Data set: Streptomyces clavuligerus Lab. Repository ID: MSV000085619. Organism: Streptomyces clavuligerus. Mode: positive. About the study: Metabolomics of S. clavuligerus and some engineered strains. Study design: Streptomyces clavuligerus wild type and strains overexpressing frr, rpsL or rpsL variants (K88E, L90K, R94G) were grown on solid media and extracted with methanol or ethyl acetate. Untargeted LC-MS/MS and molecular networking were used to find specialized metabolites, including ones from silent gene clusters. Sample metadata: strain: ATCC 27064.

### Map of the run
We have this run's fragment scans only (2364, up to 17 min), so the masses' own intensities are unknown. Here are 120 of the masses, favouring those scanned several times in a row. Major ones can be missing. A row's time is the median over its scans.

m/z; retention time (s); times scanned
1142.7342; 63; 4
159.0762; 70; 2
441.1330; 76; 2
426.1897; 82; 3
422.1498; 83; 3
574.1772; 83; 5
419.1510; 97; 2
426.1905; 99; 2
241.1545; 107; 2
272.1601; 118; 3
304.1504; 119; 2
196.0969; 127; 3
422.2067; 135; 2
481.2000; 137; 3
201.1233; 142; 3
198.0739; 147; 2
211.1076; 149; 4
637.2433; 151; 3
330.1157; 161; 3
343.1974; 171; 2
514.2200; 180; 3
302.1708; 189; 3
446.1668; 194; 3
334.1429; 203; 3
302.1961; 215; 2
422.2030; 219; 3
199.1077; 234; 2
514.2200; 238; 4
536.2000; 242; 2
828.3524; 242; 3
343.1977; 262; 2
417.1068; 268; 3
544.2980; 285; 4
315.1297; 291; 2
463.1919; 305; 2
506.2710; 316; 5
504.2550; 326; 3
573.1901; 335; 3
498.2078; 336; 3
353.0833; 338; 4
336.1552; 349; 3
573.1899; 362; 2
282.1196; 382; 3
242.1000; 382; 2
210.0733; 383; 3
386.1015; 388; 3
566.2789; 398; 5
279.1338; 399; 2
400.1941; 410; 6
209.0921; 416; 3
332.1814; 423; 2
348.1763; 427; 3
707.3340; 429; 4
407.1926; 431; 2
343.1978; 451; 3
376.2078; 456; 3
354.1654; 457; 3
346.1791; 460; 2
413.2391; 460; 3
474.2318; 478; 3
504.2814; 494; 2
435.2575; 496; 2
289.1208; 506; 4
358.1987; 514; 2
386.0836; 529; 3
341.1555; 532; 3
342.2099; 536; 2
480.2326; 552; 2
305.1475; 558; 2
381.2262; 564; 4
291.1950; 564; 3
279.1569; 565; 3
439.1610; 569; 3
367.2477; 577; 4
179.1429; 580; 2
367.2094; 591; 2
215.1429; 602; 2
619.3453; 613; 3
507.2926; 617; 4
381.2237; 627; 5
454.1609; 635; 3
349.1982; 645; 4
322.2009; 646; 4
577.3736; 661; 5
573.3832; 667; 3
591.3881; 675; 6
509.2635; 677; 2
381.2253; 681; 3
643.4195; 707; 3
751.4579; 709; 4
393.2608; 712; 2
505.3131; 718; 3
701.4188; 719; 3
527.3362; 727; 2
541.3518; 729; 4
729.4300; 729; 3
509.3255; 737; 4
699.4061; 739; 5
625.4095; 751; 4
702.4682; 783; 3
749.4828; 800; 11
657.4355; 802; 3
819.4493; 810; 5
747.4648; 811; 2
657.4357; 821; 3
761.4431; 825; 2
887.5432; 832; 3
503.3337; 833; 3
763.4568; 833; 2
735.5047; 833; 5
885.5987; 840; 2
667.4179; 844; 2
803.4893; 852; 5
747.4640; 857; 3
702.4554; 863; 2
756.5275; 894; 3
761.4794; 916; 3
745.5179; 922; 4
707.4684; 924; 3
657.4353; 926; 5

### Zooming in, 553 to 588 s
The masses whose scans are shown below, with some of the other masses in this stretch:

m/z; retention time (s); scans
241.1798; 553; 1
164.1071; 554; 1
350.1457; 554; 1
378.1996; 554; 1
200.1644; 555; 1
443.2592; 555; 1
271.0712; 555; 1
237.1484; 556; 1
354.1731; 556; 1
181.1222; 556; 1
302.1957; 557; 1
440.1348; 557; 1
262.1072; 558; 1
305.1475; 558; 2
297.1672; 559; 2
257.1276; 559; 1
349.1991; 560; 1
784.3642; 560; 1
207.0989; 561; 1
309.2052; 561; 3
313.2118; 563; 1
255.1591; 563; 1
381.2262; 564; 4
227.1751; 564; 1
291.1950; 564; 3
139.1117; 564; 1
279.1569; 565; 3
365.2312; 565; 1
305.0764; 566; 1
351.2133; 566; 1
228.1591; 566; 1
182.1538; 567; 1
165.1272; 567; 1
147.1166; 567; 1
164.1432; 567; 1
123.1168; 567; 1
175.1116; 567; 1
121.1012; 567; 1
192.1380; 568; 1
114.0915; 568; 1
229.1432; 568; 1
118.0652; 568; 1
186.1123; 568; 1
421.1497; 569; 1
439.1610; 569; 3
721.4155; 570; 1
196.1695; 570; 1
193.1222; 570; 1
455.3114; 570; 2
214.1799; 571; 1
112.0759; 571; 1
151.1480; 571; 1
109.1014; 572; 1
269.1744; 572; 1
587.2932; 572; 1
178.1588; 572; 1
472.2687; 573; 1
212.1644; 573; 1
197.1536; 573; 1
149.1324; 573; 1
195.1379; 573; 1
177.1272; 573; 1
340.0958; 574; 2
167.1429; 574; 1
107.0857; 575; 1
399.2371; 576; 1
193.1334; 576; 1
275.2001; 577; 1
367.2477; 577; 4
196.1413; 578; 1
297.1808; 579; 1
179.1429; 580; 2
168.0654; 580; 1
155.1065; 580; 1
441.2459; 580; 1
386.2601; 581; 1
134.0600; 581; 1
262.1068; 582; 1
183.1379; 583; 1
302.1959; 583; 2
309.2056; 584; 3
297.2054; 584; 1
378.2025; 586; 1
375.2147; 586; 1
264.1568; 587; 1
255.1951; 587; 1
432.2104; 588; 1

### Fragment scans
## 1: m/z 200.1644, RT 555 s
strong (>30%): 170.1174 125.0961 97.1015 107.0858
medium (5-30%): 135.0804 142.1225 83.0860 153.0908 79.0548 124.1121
Tentative composition C11H22NO2+. (p = 0.74).
Peak assignments:
79.0548: C6H7+
83.0860: C6H11+
97.1015: C7H13+
107.0858: C8H11+
124.1121: C8H14N+
125.0961: C8H13O+
142.1225: C8H16NO+
170.1174: C9H16NO2+

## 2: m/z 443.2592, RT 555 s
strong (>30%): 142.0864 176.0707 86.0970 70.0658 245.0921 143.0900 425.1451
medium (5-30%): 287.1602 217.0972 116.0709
Small ions: 142.0864 C7H12NO2+, 116.0709 C5H10NO2+, 86.0970 C5H12N+. Possible markers: 86.0970 (leucine or isoleucine immonium).

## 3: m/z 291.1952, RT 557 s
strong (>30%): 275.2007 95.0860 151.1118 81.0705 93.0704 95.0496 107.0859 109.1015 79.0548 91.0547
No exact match. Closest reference: FA 18:2;O3 ([M+H-2H2O]+ 293.2111), shifted by -2.0157 (-H2). 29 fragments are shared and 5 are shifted. That gives C18H27O3+. The scaffold is a hypothesis.
Peak assignments:
79.0548: C6H7+
81.0705: C6H9+
91.0547: C7H7+
93.0704: C7H9+
95.0496: C6H7O+
95.0860: C7H11+
107.0859: C8H11+
109.1015: C8H13+
151.1118: C10H15O+

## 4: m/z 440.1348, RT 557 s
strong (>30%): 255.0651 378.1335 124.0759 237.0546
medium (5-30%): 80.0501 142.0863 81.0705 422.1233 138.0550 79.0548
Tentative formulas, best first: C23H22NO8+, score 0.73. Under C23H22NO8+: fragments: 422.1233 C23H20NO7+, 378.1335 C22H20NO5+, 255.0651 C15H11O4+, 237.0546 C15H9O3+, 142.0863 C7H12NO2+, 138.0550 C7H8NO2+, 124.0759 C7H10NO+, 81.0705 C6H9+, 80.0501 C5H6N+, 79.0548 C6H7+.

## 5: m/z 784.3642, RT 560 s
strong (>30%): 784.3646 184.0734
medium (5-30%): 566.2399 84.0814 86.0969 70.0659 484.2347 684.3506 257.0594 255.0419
Small ions: 86.0969 C5H12N+, 84.0814 C5H10N+. Possible markers: 84.0814 (lysine or pipecolate immonium).

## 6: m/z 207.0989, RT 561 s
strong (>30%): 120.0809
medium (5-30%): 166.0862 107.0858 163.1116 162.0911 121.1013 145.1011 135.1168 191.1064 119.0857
Small ions: 162.0911 C10H12NO+, 135.1168 C10H15+, 121.1013 C9H13+, 107.0858 C8H11+.

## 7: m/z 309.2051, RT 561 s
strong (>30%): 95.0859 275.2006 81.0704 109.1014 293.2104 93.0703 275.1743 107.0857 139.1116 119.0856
Small ions: 139.1116 C9H15O+, 119.0856 C9H11+, 109.1014 C8H13+, 107.0857 C8H11+, 95.0859 C7H11+, 93.0703 C7H9+, 81.0704 C6H9+.

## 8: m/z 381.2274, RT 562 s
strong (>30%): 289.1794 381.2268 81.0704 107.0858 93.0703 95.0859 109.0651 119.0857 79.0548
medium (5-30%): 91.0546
The ion is best explained as C21H33O6+.
Peak assignments:
79.0548: C6H7+
81.0704: C6H9+
91.0546: C7H7+
93.0703: C7H9+
95.0859: C7H11+
107.0858: C8H11+
109.0651: C7H9O+
119.0857: C9H11+
289.1794: C18H25O3+
381.2268: precursor

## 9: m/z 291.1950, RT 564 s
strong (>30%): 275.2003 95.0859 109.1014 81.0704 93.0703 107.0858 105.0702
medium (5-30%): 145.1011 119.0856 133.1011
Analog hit: FA 18:2;O3 | [M+H-2H2O]+ | delta -2.0157 | -H2. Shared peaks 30, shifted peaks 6. Ion formula C18H27O3+. The scaffold is a hypothesis.
Peak assignments:
81.0704: C6H9+
93.0703: C7H9+
95.0859: C7H11+
105.0702: C8H9+
107.0858: C8H11+
109.1014: C8H13+
119.0856: C9H11+
133.1011: C10H13+
145.1011: C11H13+

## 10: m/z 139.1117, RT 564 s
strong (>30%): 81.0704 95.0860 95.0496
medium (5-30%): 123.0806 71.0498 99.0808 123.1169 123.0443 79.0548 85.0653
Composition C9H15O+; not identified further. (p = 0.99).
Peak assignments:
71.0498: C4H7O+
79.0548: C6H7+
81.0704: C6H9+
85.0653: C5H9O+
95.0496: C6H7O+
95.0860: C7H11+
99.0808: C6H11O+
123.0806: C8H11O+

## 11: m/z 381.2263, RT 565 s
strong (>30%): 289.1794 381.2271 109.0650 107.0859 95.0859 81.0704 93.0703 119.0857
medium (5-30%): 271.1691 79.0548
Precursor ion composition C21H33O6+; no structure assigned.
Peak assignments:
79.0548: C6H7+
81.0704: C6H9+
93.0703: C7H9+
95.0859: C7H11+
107.0859: C8H11+
109.0650: C7H9O+
119.0857: C9H11+
271.1691: C18H23O2+
289.1794: C18H25O3+
381.2271: precursor

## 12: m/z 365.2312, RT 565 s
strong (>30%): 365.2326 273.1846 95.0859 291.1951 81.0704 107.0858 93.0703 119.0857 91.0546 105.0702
Small ions: 119.0857 C9H11+, 107.0858 C8H11+, 105.0702 C8H9+, 95.0859 C7H11+, 93.0703 C7H9+, 91.0546 C7H7+, 81.0704 C6H9+. Possible markers: 91.0546 (benzyl or tropylium).

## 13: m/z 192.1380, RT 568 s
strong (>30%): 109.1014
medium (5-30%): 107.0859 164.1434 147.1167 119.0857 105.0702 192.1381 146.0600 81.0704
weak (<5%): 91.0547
Likely formula C12H17NO ([M+H]+, ion C12H18NO+). (p = 0.77).
Peak assignments:
81.0704: C6H9+
91.0547: C7H7+
105.0702: C8H9+
107.0859: C8H11+
109.1014: C8H13+
119.0857: C9H11+
147.1167: C11H15+
164.1434: C11H18N+
192.1381: precursor

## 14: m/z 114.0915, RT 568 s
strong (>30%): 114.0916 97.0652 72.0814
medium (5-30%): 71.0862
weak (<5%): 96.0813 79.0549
Likely formula C6H11NO ([M+H]+, ion C6H12NO+). (p = 0.83).
Peak assignments:
71.0862: C5H11+
72.0814: C4H10N+
96.0813: C6H10N+
97.0652: C6H9O+
114.0916: precursor

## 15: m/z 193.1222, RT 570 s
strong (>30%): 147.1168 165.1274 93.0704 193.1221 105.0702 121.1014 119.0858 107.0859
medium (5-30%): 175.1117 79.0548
Composition C12H17O2+; not identified further. (p = 1.00).
Peak assignments:
79.0548: C6H7+
93.0704: C7H9+
105.0702: C8H9+
107.0859: C8H11+
119.0858: C9H11+
121.1014: C9H13+
147.1168: C11H15+
165.1274: C11H17O+
175.1117: C12H15O+
193.1221: precursor

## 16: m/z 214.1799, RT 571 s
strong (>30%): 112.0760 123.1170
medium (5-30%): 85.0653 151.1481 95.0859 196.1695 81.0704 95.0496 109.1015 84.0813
Composition C12H24NO2+; not identified further. (p = 0.98).
Peak assignments:
81.0704: C6H9+
84.0813: C5H10N+
85.0653: C5H9O+
95.0496: C6H7O+
95.0859: C7H11+
109.1015: C8H13+
112.0760: C6H10NO+
123.1170: C9H15+
151.1481: C11H19+
196.1695: C12H22NO+

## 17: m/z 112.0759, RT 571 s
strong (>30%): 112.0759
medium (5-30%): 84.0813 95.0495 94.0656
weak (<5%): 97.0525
Likely formula C6H9NO ([M+H]+, ion C6H10NO+). (p = 0.90).
Candidates for C6H9NO [M+H]+, with the chance of each:
7% 5-Imino-2-methyl-1-cyclopenten-1-ol, CC1=C(O)C(=N)CC1
4% 3-methyl-3,4-dihydro-1H-pyridin-2-one, CC1CC=CNC1=O
3% 3-amino-2-methylcyclopent-2-en-1-one, CC1=C(N)CCC1=O
86% something else
Peak assignments:
84.0813: C5H10N+
94.0656: C6H8N+
95.0495: C6H7O+
112.0759: precursor

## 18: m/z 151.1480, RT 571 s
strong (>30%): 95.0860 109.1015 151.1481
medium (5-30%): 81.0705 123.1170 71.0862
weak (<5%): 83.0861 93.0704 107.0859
Composition C11H19+; not identified further. (p = 1.00).
Peak assignments:
71.0862: C5H11+
81.0705: C6H9+
95.0860: C7H11+
109.1015: C8H13+
123.1170: C9H15+
151.1481: precursor

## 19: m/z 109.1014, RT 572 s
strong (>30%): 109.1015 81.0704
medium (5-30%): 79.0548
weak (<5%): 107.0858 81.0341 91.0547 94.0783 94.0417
Composition C8H13+; not identified further. (p = 1.00).
Peak assignments:
79.0548: C6H7+
81.0704: C6H9+
109.1015: precursor

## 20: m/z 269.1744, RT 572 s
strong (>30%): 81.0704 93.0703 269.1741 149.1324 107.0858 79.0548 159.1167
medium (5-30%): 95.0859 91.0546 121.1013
Composition C15H25O4+; not identified further. (p = 1.00).
Peak assignments:
79.0548: C6H7+
81.0704: C6H9+
91.0546: C7H7+
93.0703: C7H9+
95.0859: C7H11+
107.0858: C8H11+
121.1013: C9H13+
149.1324: C11H17+
159.1167: C12H15+
269.1741: precursor

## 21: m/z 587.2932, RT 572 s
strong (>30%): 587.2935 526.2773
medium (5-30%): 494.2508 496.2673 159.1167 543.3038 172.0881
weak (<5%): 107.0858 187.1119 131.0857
Level 3: related to the [M+Na]+ ion of Geldanamycin, COc1c(O)cc2c(O)c1C=C(C)CC(OC)C(O)C(C)C=C(C)C(OC(N)=O)C(OC)C=CC=C(C)C(=O)N2, with +H4 (+4.0313 Da). (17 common, 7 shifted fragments) Formula C29H44N2O9, [M+Na]+. Most simply four more hydrogens, position undetermined. The formula is firmer than the structure.
Peak assignments:
107.0858: C8H11+
131.0857: C10H11+
159.1167: C12H15+
187.1119: C13H15O+
494.2508: C27H37NNaO6+
496.2673: C27H39NNaO6+
526.2773: C28H41NNaO7+
543.3038: C28H44N2NaO7+
587.2935: precursor

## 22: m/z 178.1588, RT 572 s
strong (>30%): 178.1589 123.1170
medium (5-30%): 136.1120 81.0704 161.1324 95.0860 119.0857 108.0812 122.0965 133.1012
Composition C12H20N+; not identified further. (p = 0.99).
Peak assignments:
81.0704: C6H9+
95.0860: C7H11+
108.0812: C7H10N+
119.0857: C9H11+
122.0965: C8H12N+
123.1170: C9H15+
133.1012: C10H13+
136.1120: C9H14N+
161.1324: C12H17+
178.1589: precursor

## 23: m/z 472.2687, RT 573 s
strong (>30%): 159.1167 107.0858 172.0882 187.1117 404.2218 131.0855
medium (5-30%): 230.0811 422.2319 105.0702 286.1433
Composition C27H38NO6+; not identified further. (p = 0.97).
Peak assignments:
105.0702: C8H9+
107.0858: C8H11+
131.0855: C10H11+
159.1167: C12H15+
172.0882: C12H12O+•
187.1117: C13H15O+
230.0811: C13H12NO3+
286.1433: C17H20NO3+
404.2218: C26H30NO3+
422.2319: C26H32NO4+

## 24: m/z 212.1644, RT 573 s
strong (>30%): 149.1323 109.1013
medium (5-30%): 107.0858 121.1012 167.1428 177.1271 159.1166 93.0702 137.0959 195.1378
Composition C12H22NO2+; not identified further. (p = 1.00).
Peak assignments:
93.0702: C7H9+
107.0858: C8H11+
109.1013: C8H13+
121.1012: C9H13+
137.0959: C9H13O+
149.1323: C11H17+
159.1166: C12H15+
167.1428: C11H19O+
177.1271: C12H17O+
195.1378: C12H19O2+

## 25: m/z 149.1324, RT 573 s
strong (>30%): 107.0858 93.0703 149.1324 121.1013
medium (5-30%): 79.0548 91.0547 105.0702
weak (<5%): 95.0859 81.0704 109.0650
Composition C11H17+; not identified further. (p = 1.00).
Peak assignments:
79.0548: C6H7+
81.0704: C6H9+
91.0547: C7H7+
93.0703: C7H9+
95.0859: C7H11+
105.0702: C8H9+
107.0858: C8H11+
121.1013: C9H13+
149.1324: precursor

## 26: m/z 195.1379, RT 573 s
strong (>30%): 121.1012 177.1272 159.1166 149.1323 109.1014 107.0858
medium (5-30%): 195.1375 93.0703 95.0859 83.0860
Composition C12H19O2+; not identified further. (p = 1.00).
Peak assignments:
83.0860: C6H11+
93.0703: C7H9+
95.0859: C7H11+
107.0858: C8H11+
109.1014: C8H13+
121.1012: C9H13+
149.1323: C11H17+
159.1166: C12H15+
177.1272: C12H17O+
195.1375: precursor

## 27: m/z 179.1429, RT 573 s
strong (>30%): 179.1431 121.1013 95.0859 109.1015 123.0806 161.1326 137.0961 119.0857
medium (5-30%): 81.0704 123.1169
Composition C12H19O+; not identified further. (p = 1.00).
Peak assignments:
81.0704: C6H9+
95.0859: C7H11+
109.1015: C8H13+
119.0857: C9H11+
121.1013: C9H13+
123.0806: C8H11O+
123.1169: C9H15+
137.0961: C9H13O+
161.1326: C12H17+
179.1431: precursor

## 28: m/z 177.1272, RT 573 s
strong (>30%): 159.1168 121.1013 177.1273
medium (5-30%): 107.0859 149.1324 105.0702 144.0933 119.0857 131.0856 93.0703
Composition C12H17O+; not identified further. (p = 1.00).
Peak assignments:
93.0703: C7H9+
105.0702: C8H9+
107.0859: C8H11+
119.0857: C9H11+
121.1013: C9H13+
131.0856: C10H11+
144.0933: C11H12+•
149.1324: C11H17+
159.1168: C12H15+
177.1273: precursor

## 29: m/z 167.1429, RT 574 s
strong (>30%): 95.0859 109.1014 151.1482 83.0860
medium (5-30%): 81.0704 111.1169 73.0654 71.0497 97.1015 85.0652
Composition C11H19O+; not identified further. (p = 1.00).
Peak assignments:
71.0497: C4H7O+
73.0654: C4H9O+
81.0704: C6H9+
83.0860: C6H11+
85.0652: C5H9O+
95.0859: C7H11+
97.1015: C7H13+
109.1014: C8H13+
111.1169: C8H15+

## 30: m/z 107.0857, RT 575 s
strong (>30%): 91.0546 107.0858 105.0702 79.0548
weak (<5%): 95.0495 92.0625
Composition C8H11+; not identified further. (p = 1.00).
Candidates for C8H12O [M+H-H2O]+, with the chance of each:
7% 2,5-dimethylcyclohexa-2,4-dien-1-ol, CC1=CC=C(C)C(O)C1
6% 1,5-dimethylcyclohexa-2,4-dien-1-ol, CC1=CC=CC(C)(O)C1
5% 1,4-dimethylcyclohexa-2,4-dien-1-ol, CC1=CCC(C)(O)C=C1
82% something else
Peak assignments:
79.0548: C6H7+
91.0546: C7H7+
107.0858: precursor

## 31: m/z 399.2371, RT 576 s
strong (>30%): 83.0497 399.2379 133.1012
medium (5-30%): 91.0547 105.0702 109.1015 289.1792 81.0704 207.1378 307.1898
Formula only (level 4): ion C21H35O7+; adduct uncertain.
Peak assignments:
81.0704: C6H9+
83.0497: C5H7O+
91.0547: C7H7+
105.0702: C8H9+
109.1015: C8H13+
133.1012: C10H13+
207.1378: C13H19O2+
289.1792: C18H25O3+
307.1898: C18H27O4+
399.2379: precursor

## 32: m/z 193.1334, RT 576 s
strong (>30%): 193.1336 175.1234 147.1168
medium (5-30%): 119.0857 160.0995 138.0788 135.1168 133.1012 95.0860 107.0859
Likely formula C11H16N2O ([M+H]+, ion C11H17N2O+). (p = 0.92).
Peak assignments:
95.0860: C7H11+
107.0859: C8H11+
119.0857: C9H11+
133.1012: C10H13+
135.1168: C10H15+
138.0788: C7H10N2O+•
160.0995: C10H12N2+•
175.1234: C11H15N2+
193.1336: precursor

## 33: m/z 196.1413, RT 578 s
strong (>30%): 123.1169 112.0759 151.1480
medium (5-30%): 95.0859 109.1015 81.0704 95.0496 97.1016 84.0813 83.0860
Small ions: 97.1016 C7H13+, 84.0813 C5H10N+, 83.0860 C6H11+.

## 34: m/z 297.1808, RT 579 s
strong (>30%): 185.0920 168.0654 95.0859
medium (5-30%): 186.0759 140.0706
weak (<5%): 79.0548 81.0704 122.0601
Likely formula C15H24N2O4 ([M+H]+, ion C15H25N2O4+). (p = 0.71).
Peak assignments:
95.0859: C7H11+
140.0706: C7H10NO2+
168.0654: C8H10NO3+
185.0920: C8H13N2O3+
186.0759: C8H12NO4+

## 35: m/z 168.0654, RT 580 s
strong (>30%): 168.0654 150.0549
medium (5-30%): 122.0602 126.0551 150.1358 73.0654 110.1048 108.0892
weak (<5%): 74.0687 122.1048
Composition C8H10NO3+; not identified further. (p = 1.00).
Peak assignments:
122.0602: C7H8NO+
126.0551: C6H8NO2+
150.0549: C8H8NO2+
168.0654: precursor

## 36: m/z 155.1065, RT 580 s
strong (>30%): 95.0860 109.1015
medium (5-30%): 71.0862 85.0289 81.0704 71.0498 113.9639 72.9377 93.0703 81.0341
Composition C9H15O2+; not identified further. (p = 1.00).
Peak assignments:
71.0498: C4H7O+
71.0862: C5H11+
81.0341: C5H5O+
81.0704: C6H9+
85.0289: C4H5O2+
93.0703: C7H9+
95.0860: C7H11+
109.1015: C8H13+

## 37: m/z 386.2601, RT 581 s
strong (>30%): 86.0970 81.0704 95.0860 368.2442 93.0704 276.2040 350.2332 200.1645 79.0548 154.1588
Small ions: 154.1588 C10H20N+, 95.0860 C7H11+, 93.0704 C7H9+, 86.0970 C5H12N+, 81.0704 C6H9+, 79.0548 C6H7+. Possible markers: 86.0970 (leucine or isoleucine immonium).

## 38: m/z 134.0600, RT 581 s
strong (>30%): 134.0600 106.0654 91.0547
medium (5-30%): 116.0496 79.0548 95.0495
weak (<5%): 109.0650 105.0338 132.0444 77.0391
Composition C8H8NO+; not identified further. (p = 1.00).
Candidates, with the chance of each:
24% Isoindolin-1-one, OC1=NCc2ccccc21 as [M+H]+
7% 2-Oxindole, O=C1Cc2ccccc2N1 as [M+H]+
5% N-Methylanthranilic Acid, CNc1ccccc1C(=O)O as [M+H-H2O]+
64% something else
Peak assignments:
77.0391: C6H5+
79.0548: C6H7+
91.0547: C7H7+
95.0495: C6H7O+
105.0338: C7H5O+
106.0654: C7H8N+
116.0496: C8H6N+
134.0600: precursor

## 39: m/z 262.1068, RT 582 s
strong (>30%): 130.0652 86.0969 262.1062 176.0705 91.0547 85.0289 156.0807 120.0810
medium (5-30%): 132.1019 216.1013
Likely formula C14H15NO4 ([M+H]+, ion C14H16NO4+). (p = 0.92).
Peak assignments:
85.0289: C4H5O2+
91.0547: C7H7+
120.0810: C8H10N+
130.0652: C9H8N+
156.0807: C11H10N+
176.0705: C10H10NO2+
216.1013: C13H14NO2+
262.1062: precursor

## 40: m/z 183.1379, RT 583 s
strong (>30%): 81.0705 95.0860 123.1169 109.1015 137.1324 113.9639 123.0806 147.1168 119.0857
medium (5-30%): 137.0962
Composition C11H19O2+; not identified further. (p = 1.00).
Peak assignments:
81.0705: C6H9+
95.0860: C7H11+
109.1015: C8H13+
119.0857: C9H11+
123.0806: C8H11O+
123.1169: C9H15+
137.0962: C9H13O+
137.1324: C10H17+
147.1168: C11H15+

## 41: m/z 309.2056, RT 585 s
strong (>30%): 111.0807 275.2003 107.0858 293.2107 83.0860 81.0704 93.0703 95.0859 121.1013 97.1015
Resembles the [M+H-2H2O]+ spectrum of FA 18:2;O3 (m/z 293.2111); the precursor differs by +O. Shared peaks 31, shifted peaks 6. That gives C18H29O4+. Reads as an extra oxygen (hydroxylated or oxidized form). The formula is firmer than the structure.
Peak assignments:
81.0704: C6H9+
83.0860: C6H11+
93.0703: C7H9+
95.0859: C7H11+
97.1015: C7H13+
107.0858: C8H11+
111.0807: C7H11O+
121.1013: C9H13+

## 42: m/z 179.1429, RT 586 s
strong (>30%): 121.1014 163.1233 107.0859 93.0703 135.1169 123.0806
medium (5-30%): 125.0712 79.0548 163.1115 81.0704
Composition C12H19O+; not identified further. (p = 1.00).
Peak assignments:
79.0548: C6H7+
81.0704: C6H9+
93.0703: C7H9+
107.0859: C8H11+
121.1014: C9H13+
123.0806: C8H11O+
135.1169: C10H15+
163.1115: C11H15O+

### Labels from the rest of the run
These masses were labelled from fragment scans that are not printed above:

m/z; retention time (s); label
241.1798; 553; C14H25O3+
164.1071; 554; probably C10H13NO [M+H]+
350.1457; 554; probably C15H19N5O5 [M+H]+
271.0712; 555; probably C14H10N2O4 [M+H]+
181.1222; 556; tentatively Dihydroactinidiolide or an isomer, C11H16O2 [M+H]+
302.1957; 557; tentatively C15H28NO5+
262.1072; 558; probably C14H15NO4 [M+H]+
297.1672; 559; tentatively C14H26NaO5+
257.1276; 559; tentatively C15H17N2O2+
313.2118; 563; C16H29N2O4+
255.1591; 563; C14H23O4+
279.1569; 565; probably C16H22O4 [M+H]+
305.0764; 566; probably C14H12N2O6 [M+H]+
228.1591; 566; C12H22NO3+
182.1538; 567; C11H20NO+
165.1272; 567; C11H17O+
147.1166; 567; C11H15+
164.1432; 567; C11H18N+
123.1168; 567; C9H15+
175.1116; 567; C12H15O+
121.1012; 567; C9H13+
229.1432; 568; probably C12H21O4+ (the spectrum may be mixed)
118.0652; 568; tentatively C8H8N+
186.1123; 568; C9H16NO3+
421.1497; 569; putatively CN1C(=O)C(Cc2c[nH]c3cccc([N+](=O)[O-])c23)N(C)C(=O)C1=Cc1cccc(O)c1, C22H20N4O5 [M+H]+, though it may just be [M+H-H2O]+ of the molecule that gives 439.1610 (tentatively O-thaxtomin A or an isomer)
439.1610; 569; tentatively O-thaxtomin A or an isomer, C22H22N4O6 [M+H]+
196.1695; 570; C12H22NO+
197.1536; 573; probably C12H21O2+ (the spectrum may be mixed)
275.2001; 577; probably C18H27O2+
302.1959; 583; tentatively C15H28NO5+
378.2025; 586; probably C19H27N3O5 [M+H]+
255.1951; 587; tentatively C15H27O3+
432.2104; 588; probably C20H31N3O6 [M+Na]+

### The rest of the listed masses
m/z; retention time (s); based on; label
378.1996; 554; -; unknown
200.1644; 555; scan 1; tentatively C11H22NO2+
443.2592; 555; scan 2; unknown
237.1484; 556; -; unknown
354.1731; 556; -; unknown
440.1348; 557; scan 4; unknown
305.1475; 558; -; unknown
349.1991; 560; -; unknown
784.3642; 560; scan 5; unknown
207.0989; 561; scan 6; unknown
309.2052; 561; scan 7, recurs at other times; unknown (perhaps background, or a peak's tail)
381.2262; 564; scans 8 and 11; C21H33O6+
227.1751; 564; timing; probably [2M+H]+ of the molecule that gives 114.0915 (C6H11NO)
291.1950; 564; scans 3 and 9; C18H27O3+
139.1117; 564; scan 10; C9H15O+
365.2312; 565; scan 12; unknown
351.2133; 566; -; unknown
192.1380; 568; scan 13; probably C12H17NO [M+H]+
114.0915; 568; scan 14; probably C6H11NO [M+H]+
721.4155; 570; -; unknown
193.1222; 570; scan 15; C12H17O2+
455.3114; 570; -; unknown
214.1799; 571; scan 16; C12H24NO2+
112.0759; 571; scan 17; probably C6H9NO [M+H]+
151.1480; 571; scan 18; C11H19+
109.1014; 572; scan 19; C8H13+
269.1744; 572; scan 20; C15H25O4+
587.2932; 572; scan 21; probably C29H44N2O9 [M+Na]+
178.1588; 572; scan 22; C12H20N+
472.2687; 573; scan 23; C27H38NO6+
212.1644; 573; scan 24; C12H22NO2+
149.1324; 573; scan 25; C11H17+
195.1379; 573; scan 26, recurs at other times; C12H19O2+ (perhaps background, or a peak's tail)
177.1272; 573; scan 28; C12H17O+
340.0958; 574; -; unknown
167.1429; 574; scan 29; C11H19O+
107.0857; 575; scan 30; C8H11+
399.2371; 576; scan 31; C21H35O7+
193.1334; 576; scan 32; probably C11H16N2O [M+H]+
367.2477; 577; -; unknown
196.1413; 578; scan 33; unknown
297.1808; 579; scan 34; probably C15H24N2O4 [M+H]+
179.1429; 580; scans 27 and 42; C12H19O+
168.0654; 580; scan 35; C8H10NO3+
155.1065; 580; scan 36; C9H15O2+
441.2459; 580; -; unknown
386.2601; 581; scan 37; unknown
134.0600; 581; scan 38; C8H8NO+
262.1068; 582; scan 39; probably C14H15NO4 [M+H]+
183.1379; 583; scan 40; C11H19O2+
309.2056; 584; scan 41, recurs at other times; C18H29O4+ (perhaps background, or a peak's tail)
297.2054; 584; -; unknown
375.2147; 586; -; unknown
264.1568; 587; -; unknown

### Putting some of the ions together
- At 568 s, 2 masses probably come from one molecule, C6H11NO: 114.0915 [M+H]+ and 227.1751 [2M+H]+.